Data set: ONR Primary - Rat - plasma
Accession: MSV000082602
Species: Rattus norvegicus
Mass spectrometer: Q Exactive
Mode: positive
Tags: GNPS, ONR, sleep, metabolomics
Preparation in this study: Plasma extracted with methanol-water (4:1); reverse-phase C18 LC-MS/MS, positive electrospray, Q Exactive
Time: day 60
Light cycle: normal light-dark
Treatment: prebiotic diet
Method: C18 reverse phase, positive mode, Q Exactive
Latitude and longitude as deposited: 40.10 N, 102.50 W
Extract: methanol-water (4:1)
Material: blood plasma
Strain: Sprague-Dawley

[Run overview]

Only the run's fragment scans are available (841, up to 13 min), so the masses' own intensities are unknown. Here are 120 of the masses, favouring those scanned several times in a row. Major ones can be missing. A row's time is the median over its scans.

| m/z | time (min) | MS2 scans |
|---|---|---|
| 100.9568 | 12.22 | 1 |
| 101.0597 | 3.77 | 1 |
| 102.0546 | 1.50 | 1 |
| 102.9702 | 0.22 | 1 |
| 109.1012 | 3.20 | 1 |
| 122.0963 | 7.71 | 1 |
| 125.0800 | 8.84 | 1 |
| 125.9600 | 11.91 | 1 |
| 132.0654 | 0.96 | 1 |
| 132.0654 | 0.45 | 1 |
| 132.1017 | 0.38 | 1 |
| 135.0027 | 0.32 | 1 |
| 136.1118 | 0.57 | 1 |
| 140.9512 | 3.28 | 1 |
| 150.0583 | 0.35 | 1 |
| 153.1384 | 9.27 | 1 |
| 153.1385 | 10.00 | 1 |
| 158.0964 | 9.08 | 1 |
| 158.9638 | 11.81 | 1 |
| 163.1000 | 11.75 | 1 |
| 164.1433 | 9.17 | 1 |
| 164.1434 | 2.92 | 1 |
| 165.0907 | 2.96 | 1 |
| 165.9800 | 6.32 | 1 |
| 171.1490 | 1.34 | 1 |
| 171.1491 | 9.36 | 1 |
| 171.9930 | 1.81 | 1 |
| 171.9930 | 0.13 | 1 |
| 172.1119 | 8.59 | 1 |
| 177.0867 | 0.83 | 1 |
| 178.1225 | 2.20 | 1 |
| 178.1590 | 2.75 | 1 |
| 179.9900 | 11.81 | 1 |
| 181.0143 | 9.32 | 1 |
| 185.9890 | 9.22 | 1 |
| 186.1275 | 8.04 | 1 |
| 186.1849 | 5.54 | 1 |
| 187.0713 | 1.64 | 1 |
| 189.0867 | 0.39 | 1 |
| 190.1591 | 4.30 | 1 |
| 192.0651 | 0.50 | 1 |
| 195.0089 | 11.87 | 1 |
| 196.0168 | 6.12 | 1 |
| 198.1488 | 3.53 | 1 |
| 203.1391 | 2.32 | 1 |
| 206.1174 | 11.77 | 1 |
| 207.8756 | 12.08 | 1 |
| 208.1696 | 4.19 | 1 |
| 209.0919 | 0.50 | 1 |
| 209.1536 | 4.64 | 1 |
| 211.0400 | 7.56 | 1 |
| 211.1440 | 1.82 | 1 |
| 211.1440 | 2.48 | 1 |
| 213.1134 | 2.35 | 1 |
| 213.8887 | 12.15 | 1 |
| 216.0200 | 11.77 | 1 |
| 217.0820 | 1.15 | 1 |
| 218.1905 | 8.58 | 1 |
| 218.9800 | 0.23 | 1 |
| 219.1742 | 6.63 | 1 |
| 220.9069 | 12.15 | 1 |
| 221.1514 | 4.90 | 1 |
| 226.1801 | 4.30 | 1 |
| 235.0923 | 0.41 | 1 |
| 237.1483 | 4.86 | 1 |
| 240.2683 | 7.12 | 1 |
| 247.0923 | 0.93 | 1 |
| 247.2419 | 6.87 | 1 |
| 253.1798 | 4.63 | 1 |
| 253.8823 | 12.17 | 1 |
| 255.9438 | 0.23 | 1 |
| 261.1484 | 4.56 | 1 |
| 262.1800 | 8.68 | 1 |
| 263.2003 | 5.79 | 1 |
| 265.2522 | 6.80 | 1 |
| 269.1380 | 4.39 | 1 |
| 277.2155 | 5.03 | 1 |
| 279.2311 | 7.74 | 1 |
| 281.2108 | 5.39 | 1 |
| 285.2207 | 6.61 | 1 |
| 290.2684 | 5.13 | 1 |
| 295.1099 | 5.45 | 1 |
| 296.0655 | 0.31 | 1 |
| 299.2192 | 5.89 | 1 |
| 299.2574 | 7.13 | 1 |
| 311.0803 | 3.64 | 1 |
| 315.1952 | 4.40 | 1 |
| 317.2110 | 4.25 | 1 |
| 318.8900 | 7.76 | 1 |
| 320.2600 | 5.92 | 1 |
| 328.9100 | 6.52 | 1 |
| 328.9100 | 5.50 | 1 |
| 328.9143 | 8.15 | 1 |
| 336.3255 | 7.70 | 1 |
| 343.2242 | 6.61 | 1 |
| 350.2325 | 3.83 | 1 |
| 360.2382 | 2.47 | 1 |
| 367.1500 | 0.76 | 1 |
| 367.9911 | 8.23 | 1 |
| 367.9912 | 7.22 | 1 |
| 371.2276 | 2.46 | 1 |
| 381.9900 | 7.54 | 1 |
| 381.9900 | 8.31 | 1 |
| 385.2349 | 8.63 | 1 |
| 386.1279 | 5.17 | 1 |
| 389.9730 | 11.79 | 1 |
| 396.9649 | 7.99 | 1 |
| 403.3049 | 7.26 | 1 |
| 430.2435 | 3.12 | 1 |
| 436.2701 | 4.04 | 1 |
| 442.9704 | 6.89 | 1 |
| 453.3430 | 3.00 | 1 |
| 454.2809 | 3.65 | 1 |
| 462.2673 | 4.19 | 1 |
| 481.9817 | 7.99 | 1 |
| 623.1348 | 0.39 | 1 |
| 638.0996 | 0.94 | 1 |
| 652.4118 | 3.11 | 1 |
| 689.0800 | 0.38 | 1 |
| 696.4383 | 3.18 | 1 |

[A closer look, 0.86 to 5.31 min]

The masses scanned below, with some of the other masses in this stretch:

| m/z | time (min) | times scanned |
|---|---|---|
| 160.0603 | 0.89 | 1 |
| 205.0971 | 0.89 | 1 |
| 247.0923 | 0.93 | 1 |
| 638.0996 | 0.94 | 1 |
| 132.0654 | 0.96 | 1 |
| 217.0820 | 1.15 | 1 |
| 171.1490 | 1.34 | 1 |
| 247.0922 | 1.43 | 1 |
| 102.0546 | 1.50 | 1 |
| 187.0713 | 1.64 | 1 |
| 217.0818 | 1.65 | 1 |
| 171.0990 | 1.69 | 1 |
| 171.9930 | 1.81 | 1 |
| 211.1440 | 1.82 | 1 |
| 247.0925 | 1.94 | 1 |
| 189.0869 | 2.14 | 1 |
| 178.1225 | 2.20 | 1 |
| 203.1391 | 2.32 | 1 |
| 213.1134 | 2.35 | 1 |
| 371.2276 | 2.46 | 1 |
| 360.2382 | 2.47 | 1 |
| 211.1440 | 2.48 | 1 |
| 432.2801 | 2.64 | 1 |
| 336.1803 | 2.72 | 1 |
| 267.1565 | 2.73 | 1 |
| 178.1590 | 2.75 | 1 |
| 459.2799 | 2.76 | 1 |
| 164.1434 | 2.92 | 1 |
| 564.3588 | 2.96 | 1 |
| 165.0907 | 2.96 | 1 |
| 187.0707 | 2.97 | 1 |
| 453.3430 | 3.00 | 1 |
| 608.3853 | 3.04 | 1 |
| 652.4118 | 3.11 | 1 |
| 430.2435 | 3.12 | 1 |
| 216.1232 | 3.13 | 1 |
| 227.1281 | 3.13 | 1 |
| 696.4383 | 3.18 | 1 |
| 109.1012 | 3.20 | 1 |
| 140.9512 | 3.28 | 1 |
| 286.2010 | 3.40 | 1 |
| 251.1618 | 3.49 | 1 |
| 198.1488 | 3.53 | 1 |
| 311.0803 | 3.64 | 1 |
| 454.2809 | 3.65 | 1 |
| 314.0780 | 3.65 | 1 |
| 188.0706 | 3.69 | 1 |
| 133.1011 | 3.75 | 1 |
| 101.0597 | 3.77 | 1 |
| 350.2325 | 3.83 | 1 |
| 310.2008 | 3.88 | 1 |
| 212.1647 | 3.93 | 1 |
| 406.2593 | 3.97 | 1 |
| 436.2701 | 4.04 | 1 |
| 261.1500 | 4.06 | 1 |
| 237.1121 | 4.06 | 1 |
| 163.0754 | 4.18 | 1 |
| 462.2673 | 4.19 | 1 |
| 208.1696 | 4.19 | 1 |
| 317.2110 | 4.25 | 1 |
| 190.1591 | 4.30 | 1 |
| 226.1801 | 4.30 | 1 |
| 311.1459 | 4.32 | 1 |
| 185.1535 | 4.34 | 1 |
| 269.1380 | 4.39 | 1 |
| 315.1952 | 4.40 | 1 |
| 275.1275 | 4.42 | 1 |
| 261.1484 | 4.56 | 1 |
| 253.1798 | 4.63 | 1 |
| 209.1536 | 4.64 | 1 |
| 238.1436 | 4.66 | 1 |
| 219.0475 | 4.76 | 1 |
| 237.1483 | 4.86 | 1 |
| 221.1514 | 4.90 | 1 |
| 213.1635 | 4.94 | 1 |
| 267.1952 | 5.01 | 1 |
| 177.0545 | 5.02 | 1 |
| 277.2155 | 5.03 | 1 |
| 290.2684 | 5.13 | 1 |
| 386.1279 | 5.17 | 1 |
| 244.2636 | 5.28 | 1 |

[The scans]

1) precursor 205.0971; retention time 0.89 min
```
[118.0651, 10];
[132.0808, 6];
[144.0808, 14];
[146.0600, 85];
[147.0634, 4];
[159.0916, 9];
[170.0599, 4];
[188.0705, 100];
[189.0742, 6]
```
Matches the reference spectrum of Tryptophan. Formula C11H12N2O2, ion [M+H]+, structure NC(Cc1c[nH]c2ccccc12)C(=O)O. Could also be O=C(O)CNCc1c[nH]c2ccccc12. (Organoheterocyclic compounds > Indoles and derivatives)

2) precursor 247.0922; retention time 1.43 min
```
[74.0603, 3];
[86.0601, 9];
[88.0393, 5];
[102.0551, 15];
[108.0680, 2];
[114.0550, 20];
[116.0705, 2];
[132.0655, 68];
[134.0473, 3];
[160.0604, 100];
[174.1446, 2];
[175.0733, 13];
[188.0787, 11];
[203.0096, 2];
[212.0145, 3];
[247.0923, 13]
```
Peaks explained: 160.0604 C6H10NO4+, 132.0655 C5H10NO3+, 114.0550 C5H8NO2+, 102.0551 C4H8NO2+, 88.0393 C3H6NO2+, 86.0601 C4H8NO+. Ion formula C9H15N2O6+; adduct and structure open. Class: Carboxylic acids and derivatives.
Candidates, with the chance of each:
  O=C(O)CN(CO)CCN(CC(=O)O)CC(=O)O as [M+H-H2O]+, p=17%
  C=[N+](CCN(CC(=O)O)CC(=O)O)CC(=O)O as [M]+, p=6%
  none of these, p=77%

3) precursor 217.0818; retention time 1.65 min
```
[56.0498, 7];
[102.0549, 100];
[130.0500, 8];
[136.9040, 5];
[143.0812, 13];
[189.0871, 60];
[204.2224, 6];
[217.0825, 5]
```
Likely formula C8H12N2O5 ([M+H]+, ion C8H13N2O5+). Class: Carboxylic acids and derivatives.
Candidates, with the chance of each:
  2-[4-(carboxymethyl)-3-oxopiperazin-1-yl]acetic acid, O=C(O)CN1CCN(CC(=O)O)C(=O)C1 as [M+H]+, p=29%
  Ethylenediaminetriacetic acid, O=C(O)CNCCN(CC(=O)O)CC(=O)O as [M+H-H2O]+, p=18%
  none of these, p=53%

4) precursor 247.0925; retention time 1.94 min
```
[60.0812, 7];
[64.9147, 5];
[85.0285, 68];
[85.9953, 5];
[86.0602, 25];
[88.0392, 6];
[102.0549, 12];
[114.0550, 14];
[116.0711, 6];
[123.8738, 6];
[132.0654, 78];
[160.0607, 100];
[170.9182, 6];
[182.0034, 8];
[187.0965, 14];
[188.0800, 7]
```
Peaks explained: 160.0607 C6H10NO4+, 132.0654 C5H10NO3+, 114.0550 C5H8NO2+, 102.0549 C4H8NO2+, 86.0602 C4H8NO+, 85.0285 C4H5O2+. Ion formula C9H15N2O6+; adduct and structure open.
Candidates, with the chance of each:
  O=C(O)CN(CO)CCN(CC(=O)O)CC(=O)O as [M+H-H2O]+, p=17%
  C=[N+](CCN(CC(=O)O)CC(=O)O)CC(=O)O as [M]+, p=6%
  none of these, p=77%

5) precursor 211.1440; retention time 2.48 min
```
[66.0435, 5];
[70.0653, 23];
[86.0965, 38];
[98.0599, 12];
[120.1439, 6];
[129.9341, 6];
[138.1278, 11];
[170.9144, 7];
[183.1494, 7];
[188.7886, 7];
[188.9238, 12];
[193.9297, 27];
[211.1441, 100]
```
Neutral losses: CO to 183.1494. Fragments: 98.0599 C5H8NO+, 86.0965 C5H12N+, 70.0653 C4H8N+. Tentatively Cyclo(proline-leucine), CC(C)CC1NC(=O)C2CCCN2C1=O or a related isomer (C11H18N2O2, [M+H]+).

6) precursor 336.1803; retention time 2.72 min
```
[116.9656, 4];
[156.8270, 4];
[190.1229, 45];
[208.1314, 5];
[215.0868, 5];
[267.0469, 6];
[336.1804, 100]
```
Neutral losses: C6H10O4 to 190.1229. Likely formula C18H25NO5 ([M+H]+, ion C18H26NO5+).

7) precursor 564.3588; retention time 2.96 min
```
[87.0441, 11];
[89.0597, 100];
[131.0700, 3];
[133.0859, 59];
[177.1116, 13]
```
Assigned ions: 177.1116 C8H17O4+, 133.0859 C6H13O3+, 89.0597 C4H9O2+, 87.0441 C4H7O2+. C24H50O13, [M+NH4]+: dodecaethylene glycol or an isomer (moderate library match). C(COCCO)OCCOCCOCCOCCOCCOCCOCCOCCOCCOCCO. Belongs to Organooxygen compounds.

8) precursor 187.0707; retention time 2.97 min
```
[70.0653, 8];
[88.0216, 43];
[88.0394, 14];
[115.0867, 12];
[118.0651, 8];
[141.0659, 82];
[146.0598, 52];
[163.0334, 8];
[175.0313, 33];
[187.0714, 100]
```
Neutral losses: CH2O2 to 141.0659. No formula scored well. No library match.

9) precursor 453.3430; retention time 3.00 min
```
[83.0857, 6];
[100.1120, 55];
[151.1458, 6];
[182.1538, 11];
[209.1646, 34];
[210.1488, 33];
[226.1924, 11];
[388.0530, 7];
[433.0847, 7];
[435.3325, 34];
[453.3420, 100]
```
Ion formula C24H45N4O4+; adduct and structure open. Class: Lactams.

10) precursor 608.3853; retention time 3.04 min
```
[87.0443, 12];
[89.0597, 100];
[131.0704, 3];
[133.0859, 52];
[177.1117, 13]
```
Assigned ions: 133.0859 C6H13O3+, 89.0597 C4H9O2+. HO-PEG13-OH, OCCOCCOCCOCCOCCOCCOCCOCCOCCOCCOCCOCCOCCO; C26H54O14, [M+NH4]+. No standard was run. Class: Organooxygen compounds.
Candidates for C26H54O14 [M+NH4]+, with the chance of each:
  HO-PEG13-OH, OCCOCCOCCOCCOCCOCCOCCOCCOCCOCCOCCOCCOCCO, p=97%
  none of these, p=3%

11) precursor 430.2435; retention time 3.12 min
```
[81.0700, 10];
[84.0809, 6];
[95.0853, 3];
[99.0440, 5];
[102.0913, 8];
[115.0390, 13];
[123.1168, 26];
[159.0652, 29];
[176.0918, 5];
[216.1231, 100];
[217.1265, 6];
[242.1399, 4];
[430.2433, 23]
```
Ion formula C21H36NO8+; adduct and structure open. Class: Carboxylic acids and derivatives.

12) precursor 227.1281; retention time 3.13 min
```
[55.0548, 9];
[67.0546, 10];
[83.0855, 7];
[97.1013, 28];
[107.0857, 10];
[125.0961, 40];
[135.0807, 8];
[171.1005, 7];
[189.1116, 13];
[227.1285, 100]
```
Ion formula C12H19O4+; adduct and structure open.

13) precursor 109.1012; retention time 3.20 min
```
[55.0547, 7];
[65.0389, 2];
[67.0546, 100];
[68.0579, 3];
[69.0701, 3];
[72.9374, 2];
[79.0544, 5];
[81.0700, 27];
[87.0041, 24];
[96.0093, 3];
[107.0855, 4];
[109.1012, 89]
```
Assigned product ions: 81.0700 C6H9+, 79.0544 C6H7+, 67.0546 C5H7+, 55.0547 C4H7+. Ion formula C8H13+; adduct and structure open.

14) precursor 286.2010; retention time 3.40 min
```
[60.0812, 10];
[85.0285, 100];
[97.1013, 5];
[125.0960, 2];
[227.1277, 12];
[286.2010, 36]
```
Fragments: 227.1277 C12H19O4+, 97.1013 C7H13+, 85.0285 C4H5O2+, 60.0812 C3H10N+. Ion formula C15H28NO4+; adduct and structure open. Class: Fatty Acyls.

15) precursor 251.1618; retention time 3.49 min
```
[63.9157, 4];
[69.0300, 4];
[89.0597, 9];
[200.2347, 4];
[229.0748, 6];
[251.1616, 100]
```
Ion formula probably C13H24NaO3+.

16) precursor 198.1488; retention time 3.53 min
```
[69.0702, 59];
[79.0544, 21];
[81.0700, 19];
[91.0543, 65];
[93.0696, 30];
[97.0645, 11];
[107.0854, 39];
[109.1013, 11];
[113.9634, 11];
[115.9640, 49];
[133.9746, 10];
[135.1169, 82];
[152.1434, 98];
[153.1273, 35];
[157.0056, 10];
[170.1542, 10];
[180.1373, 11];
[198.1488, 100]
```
Ion formula C11H20NO2+; adduct and structure open.
Candidates, with the chance of each:
  azacyclododecane-2,12-dione, O=C1CCCCCCCCCC(=O)N1 as [M+H]+, p=9%
  11-amino-11-oxoundecanoic acid, NC(=O)CCCCCCCCCC(=O)O as [M+H-H2O]+ (in silico), p=3%
  none of these, p=88%

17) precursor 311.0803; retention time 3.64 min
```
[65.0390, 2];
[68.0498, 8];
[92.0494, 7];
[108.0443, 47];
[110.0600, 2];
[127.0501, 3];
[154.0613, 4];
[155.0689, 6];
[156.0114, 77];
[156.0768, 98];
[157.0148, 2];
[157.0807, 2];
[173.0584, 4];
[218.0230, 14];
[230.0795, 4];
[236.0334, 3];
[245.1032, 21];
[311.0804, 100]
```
Fragments: 245.1032 C12H13N4O2+, 218.0230 C6H8N3O4S+, 156.0768 C6H10N3O2+, 156.0114 C6H6NO2S+, 108.0443 C6H6NO+, 92.0494 C6H6N+. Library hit: Sulfadimethoxine; C12H14N4O4S; [M+H]+; COc1cc(NS(=O)(=O)c2ccc(N)cc2)nc(OC)n1. The spectrum does not separate it from Sulfadoxine (COc1ncnc(NS(=O)(=O)c2ccc(N)cc2)c1OC). Class: Benzenoids > Benzene and substituted derivatives.

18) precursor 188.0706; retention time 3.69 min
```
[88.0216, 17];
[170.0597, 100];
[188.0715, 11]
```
Ion formula C11H10NO2+; adduct and structure open. Another ion of the same compound would help confirm this.

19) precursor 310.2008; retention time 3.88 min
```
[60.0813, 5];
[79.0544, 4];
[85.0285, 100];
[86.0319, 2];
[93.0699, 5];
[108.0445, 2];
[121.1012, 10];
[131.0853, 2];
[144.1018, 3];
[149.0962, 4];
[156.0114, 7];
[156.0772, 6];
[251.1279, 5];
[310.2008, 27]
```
Fragments are those of a acylcarnitine. Mass fits CAR 10:3, C17H27NO4, as [M+H]+. Double-bond position and branching are not determined.

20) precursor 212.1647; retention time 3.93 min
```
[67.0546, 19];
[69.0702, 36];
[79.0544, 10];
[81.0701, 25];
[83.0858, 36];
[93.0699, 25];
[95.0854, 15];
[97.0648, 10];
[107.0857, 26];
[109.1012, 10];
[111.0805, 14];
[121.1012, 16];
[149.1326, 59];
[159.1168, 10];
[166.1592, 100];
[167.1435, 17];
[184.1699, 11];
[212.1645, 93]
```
Fragments: 166.1592 C11H20N+, 149.1326 C11H17+, 83.0858 C6H11+, 69.0702 C5H9+. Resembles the [M+H-H2O]+ spectrum of Dodecanedioic acid (O=C(O)CCCCCCCCCCC(=O)O, m/z 213.1485); the precursor differs by +HN -O. Ion formula C12H22NO2+. The scaffold is a hypothesis.

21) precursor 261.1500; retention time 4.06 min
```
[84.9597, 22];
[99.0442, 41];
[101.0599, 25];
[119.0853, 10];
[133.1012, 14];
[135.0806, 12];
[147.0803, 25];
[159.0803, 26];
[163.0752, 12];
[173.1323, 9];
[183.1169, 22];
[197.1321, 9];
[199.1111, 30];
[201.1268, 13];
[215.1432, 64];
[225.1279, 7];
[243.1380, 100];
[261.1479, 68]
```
No formula scored well. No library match.

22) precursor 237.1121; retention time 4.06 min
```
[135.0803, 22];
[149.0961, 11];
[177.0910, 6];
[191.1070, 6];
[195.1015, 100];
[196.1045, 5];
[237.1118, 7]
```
Fragment formulas: 195.1015 C11H15O3+, 191.1070 C12H15O2+, 149.0961 C10H13O+, 135.0803 C9H11O+. Likely formula C13H16O4 ([M+H]+, ion C13H17O4+).

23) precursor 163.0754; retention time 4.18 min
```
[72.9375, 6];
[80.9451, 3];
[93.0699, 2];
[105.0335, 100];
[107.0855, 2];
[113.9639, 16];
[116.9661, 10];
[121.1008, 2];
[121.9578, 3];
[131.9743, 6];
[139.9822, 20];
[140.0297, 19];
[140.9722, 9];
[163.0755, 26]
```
Ion formula C10H11O2+; adduct and structure open.
Candidates, with the chance of each:
  3-hydroxypropyl benzoate, O=C(OCCCO)c1ccccc1 as [M+H-H2O]+, p=5%
  Benzoylacetone, CC(=O)CC(=O)c1ccccc1 as [M+H]+, p=5%
  Allyl benzoate, C=CCOC(=O)c1ccccc1 as [M+H]+, p=4%
  none of these, p=86%

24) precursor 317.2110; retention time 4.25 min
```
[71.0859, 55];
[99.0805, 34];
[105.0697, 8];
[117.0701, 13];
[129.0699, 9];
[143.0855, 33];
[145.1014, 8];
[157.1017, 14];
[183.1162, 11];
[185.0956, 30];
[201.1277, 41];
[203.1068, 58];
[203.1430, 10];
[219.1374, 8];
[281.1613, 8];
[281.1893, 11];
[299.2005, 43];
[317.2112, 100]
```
Ion formula C20H29O3+; adduct and structure open.

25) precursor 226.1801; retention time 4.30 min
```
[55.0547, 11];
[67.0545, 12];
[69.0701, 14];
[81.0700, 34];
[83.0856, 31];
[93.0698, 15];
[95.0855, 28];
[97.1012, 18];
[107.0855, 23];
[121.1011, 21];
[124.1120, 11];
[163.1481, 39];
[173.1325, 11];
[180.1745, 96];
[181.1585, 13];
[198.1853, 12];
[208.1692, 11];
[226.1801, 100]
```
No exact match. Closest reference: FA 13:1;O2 ([M+H-H2O]+ 227.1642), shifted by -0.9840 (+HN -O). Ion formula C13H24NO2+. Most simply O replaced by NH (such as acid to amide), position undetermined. The scaffold is a hypothesis.

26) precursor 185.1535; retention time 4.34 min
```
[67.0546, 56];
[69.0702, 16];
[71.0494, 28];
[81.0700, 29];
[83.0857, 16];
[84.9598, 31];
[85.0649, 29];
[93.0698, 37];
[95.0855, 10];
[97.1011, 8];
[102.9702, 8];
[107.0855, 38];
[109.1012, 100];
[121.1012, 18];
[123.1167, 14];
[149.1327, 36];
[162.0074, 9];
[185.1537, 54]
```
Fragments: 109.1012 C8H13+, 67.0546 C5H7+. Ion formula C11H21O2+; adduct and structure open.
Candidates, with the chance of each:
  undecane-2,10-dione, CC(=O)CCCCCCCC(C)=O as [M+H]+, p=11%
  4,6-dihydroxy-9-methyldecan-2-one, CC(=O)CC(O)CC(O)CCC(C)C as [M+H-H2O]+, p=4%
  none of these, p=85%

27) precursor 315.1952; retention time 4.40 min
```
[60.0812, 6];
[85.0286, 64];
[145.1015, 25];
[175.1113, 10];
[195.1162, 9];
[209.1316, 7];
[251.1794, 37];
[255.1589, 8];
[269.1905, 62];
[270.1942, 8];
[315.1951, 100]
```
Ion formula C20H27O3+; adduct and structure open.

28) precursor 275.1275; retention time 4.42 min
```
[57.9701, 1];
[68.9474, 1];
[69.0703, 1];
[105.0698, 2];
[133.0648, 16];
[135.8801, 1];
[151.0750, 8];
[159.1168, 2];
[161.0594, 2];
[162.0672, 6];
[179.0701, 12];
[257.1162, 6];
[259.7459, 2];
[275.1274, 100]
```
Ion formula C16H19O4+; adduct and structure open.

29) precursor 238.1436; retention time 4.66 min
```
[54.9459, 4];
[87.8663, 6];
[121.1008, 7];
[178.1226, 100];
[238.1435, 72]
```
Neutral losses: C2H4O2 to 178.1226. Fragment formulas: 178.1226 C11H16NO+, 121.1008 C9H13+. Likely formula C13H19NO3 ([M+H]+, ion C13H20NO3+).

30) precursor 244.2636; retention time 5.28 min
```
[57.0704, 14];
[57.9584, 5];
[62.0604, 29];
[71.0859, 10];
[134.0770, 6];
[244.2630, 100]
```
Assigned product ions: 71.0859 C5H11+, 62.0604 C2H8NO+, 57.0704 C4H9+. Likely formula C15H33NO ([M+H]+, ion C15H34NO+).
Candidates for C15H33NO [M+H]+, with the chance of each:
  2-(11-methyldodecylamino)ethanol, CC(C)CCCCCCCCCCNCCO, p=8%
  2-(tridecan-2-ylamino)ethanol, CCCCCCCCCCCC(C)NCCO, p=5%
  laurixamine, CCCCCCCCCCCCOCCCN, p=4%
  none of these, p=83%

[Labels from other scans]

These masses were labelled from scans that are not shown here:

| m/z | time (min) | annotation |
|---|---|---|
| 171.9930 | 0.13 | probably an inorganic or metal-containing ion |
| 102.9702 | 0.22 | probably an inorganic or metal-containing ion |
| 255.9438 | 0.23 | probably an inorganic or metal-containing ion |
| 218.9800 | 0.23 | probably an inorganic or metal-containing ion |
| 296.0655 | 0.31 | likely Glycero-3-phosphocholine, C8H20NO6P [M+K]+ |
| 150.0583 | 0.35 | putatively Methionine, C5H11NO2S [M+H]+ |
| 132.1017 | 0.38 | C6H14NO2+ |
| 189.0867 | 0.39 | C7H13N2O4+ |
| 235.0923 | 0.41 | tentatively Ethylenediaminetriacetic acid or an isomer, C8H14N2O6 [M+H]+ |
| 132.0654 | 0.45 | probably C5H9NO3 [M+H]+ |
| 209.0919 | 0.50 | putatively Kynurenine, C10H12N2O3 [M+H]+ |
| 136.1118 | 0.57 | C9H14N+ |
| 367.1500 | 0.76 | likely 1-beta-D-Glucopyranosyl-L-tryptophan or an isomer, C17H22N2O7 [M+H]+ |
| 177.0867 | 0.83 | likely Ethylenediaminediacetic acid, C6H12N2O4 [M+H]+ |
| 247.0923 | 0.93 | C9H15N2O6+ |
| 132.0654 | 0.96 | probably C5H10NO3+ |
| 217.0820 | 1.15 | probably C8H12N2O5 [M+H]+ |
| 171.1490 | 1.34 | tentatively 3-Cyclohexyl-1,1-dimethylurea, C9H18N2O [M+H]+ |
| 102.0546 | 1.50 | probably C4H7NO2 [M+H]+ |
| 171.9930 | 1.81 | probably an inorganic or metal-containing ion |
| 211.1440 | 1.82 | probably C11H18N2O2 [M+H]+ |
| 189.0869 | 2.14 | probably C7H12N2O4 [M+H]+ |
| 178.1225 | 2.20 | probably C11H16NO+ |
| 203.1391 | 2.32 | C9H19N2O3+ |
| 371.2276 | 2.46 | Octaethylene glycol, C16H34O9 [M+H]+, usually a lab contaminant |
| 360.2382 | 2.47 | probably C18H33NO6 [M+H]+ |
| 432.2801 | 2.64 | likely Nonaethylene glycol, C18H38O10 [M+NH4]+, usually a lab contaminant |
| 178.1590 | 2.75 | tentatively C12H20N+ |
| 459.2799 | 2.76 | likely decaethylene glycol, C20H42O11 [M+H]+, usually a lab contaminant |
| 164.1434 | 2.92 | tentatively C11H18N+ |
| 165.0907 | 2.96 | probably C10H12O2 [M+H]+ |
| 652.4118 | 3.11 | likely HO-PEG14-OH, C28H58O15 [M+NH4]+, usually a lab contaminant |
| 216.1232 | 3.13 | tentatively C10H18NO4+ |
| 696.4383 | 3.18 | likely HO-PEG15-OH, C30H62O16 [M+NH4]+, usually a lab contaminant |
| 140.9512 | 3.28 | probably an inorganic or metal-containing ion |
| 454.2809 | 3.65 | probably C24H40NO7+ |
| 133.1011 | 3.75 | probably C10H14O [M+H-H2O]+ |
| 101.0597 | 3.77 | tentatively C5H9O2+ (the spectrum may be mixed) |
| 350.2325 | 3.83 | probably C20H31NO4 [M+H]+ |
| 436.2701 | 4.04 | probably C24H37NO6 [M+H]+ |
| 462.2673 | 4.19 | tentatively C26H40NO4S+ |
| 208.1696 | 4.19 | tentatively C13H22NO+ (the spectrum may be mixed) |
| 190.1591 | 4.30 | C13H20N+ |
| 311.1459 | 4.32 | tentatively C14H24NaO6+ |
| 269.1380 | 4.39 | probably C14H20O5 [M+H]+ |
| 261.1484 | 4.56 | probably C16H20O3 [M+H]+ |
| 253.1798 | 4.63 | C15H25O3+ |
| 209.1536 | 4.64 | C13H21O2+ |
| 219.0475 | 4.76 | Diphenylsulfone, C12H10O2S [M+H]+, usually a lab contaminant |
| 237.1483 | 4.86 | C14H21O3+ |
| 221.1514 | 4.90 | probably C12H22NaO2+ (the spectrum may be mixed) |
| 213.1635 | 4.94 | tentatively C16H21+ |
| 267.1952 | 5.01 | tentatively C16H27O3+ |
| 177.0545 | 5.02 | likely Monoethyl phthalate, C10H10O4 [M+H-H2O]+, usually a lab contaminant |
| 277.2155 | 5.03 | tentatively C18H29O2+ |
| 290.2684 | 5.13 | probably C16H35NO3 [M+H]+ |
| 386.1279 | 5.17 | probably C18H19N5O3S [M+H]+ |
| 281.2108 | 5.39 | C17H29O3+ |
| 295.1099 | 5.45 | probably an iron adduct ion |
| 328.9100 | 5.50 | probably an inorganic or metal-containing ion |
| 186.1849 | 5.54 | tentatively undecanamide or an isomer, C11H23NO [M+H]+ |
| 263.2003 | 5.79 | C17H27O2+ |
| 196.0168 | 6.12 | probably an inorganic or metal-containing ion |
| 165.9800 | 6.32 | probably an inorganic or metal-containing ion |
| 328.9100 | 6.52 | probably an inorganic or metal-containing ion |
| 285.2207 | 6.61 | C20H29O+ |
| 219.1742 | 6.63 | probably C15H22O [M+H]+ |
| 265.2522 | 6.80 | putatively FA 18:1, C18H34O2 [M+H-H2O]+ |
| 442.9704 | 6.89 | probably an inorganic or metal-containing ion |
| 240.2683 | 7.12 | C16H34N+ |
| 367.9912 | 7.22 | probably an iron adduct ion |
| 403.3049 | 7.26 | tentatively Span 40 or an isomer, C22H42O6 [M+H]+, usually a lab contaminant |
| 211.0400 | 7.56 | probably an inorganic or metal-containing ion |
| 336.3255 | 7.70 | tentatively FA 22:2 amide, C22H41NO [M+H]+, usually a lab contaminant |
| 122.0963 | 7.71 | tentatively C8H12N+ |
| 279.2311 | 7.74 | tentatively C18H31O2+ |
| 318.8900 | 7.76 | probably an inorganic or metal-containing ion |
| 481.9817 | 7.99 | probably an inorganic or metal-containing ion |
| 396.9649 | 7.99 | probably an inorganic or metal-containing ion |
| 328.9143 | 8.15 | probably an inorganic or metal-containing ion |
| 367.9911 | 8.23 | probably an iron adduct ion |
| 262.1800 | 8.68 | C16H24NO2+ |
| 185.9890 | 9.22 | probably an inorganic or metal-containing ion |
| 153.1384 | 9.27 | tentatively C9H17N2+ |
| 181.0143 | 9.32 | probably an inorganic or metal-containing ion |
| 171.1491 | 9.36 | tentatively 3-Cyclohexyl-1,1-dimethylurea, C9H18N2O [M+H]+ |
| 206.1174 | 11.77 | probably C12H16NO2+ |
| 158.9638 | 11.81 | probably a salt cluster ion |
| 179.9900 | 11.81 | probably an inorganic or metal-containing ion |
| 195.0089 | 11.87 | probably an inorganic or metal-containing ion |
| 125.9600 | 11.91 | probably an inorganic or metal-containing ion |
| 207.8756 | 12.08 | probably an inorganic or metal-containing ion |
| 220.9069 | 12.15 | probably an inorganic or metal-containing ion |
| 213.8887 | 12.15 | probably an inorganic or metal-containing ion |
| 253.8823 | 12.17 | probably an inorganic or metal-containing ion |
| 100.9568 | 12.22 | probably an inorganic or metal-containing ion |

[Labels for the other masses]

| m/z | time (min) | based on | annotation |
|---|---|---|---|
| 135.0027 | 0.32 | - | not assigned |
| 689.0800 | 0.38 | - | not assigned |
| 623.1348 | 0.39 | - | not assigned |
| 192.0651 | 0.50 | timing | probably [M+H-NH3]+ of the molecule that gives 209.0919 (putatively Kynurenine) |
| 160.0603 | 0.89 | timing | probably [M+H-NH3]+ of the molecule that gives 177.0867 (likely Ethylenediaminediacetic acid) |
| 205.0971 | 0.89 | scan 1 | putatively Tryptophan or an isomer, C11H12N2O2 [M+H]+ |
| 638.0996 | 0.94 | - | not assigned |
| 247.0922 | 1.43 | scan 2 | C9H15N2O6+ |
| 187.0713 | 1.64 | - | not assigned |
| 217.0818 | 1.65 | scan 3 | probably C8H12N2O5 [M+H]+ |
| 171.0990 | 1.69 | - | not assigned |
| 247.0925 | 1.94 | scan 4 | C9H15N2O6+ |
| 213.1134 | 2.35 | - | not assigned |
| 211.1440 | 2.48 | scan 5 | tentatively Cyclo(proline-leucine) or an isomer, C11H18N2O2 [M+H]+ |
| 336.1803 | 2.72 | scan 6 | probably C18H25NO5 [M+H]+ |
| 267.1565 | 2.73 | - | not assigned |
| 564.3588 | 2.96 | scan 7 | tentatively dodecaethylene glycol or an isomer, C24H50O13 [M+NH4]+, usually a lab contaminant |
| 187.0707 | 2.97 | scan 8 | not assigned |
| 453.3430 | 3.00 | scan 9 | C24H45N4O4+ |
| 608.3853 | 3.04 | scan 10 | HO-PEG13-OH, C26H54O14 [M+NH4]+, usually a lab contaminant |
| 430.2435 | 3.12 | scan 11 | C21H36NO8+ |
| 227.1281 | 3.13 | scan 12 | C12H19O4+ |
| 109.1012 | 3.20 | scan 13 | C8H13+ |
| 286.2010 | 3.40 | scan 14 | C15H28NO4+ |
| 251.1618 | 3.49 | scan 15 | tentatively C13H24NaO3+ |
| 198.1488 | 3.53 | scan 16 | C11H20NO2+ |
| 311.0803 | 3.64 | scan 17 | putatively Sulfadimethoxine or an isomer, C12H14N4O4S [M+H]+, often an added standard |
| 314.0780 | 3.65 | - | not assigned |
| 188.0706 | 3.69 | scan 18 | probably C11H10NO2+ |
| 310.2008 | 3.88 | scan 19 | CAR 10:3, C17H27NO4 [M+H]+ |
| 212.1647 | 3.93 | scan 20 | C12H22NO2+ |
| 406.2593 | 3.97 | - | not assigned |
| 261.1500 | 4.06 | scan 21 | not assigned |
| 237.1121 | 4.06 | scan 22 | probably C13H16O4 [M+H]+ |
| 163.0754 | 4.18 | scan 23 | C10H11O2+ |
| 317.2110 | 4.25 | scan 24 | C20H29O3+ |
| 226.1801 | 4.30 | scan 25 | C13H24NO2+ |
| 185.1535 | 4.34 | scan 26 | C11H21O2+ |
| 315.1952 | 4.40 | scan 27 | C20H27O3+ |
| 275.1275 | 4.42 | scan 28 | C16H19O4+ |
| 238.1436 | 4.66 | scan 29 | probably C13H19NO3 [M+H]+ |
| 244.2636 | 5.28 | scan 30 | probably C15H33NO [M+H]+ |
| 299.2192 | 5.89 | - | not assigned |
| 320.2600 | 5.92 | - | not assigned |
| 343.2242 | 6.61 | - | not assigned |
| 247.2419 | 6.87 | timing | probably [M+H-2H2O]+ of the molecule that gives 265.2522 (putatively FA 18:1) |
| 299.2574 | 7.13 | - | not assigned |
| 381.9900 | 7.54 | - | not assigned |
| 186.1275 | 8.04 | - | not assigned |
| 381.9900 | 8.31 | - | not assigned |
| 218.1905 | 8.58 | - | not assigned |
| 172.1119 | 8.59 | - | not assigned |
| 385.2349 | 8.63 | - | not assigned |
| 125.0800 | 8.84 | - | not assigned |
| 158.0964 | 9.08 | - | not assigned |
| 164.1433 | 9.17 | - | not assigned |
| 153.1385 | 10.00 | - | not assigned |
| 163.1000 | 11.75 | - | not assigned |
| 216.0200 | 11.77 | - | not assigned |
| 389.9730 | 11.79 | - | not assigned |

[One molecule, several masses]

- At 0.50 min, 2 masses probably come from one molecule, putatively Kynurenine (C10H12N2O3): 209.0919 [M+H]+ and 192.0651 [M+H-NH3]+.
- At 0.83 min, 2 masses probably come from one molecule, likely Ethylenediaminediacetic acid (C6H12N2O4): 177.0867 [M+H]+ and 160.0603 [M+H-NH3]+.
- At 6.80 min, 2 masses probably come from one molecule, putatively FA 18:1 (C18H34O2): 265.2522 [M+H-H2O]+ and 247.2419 [M+H-2H2O]+.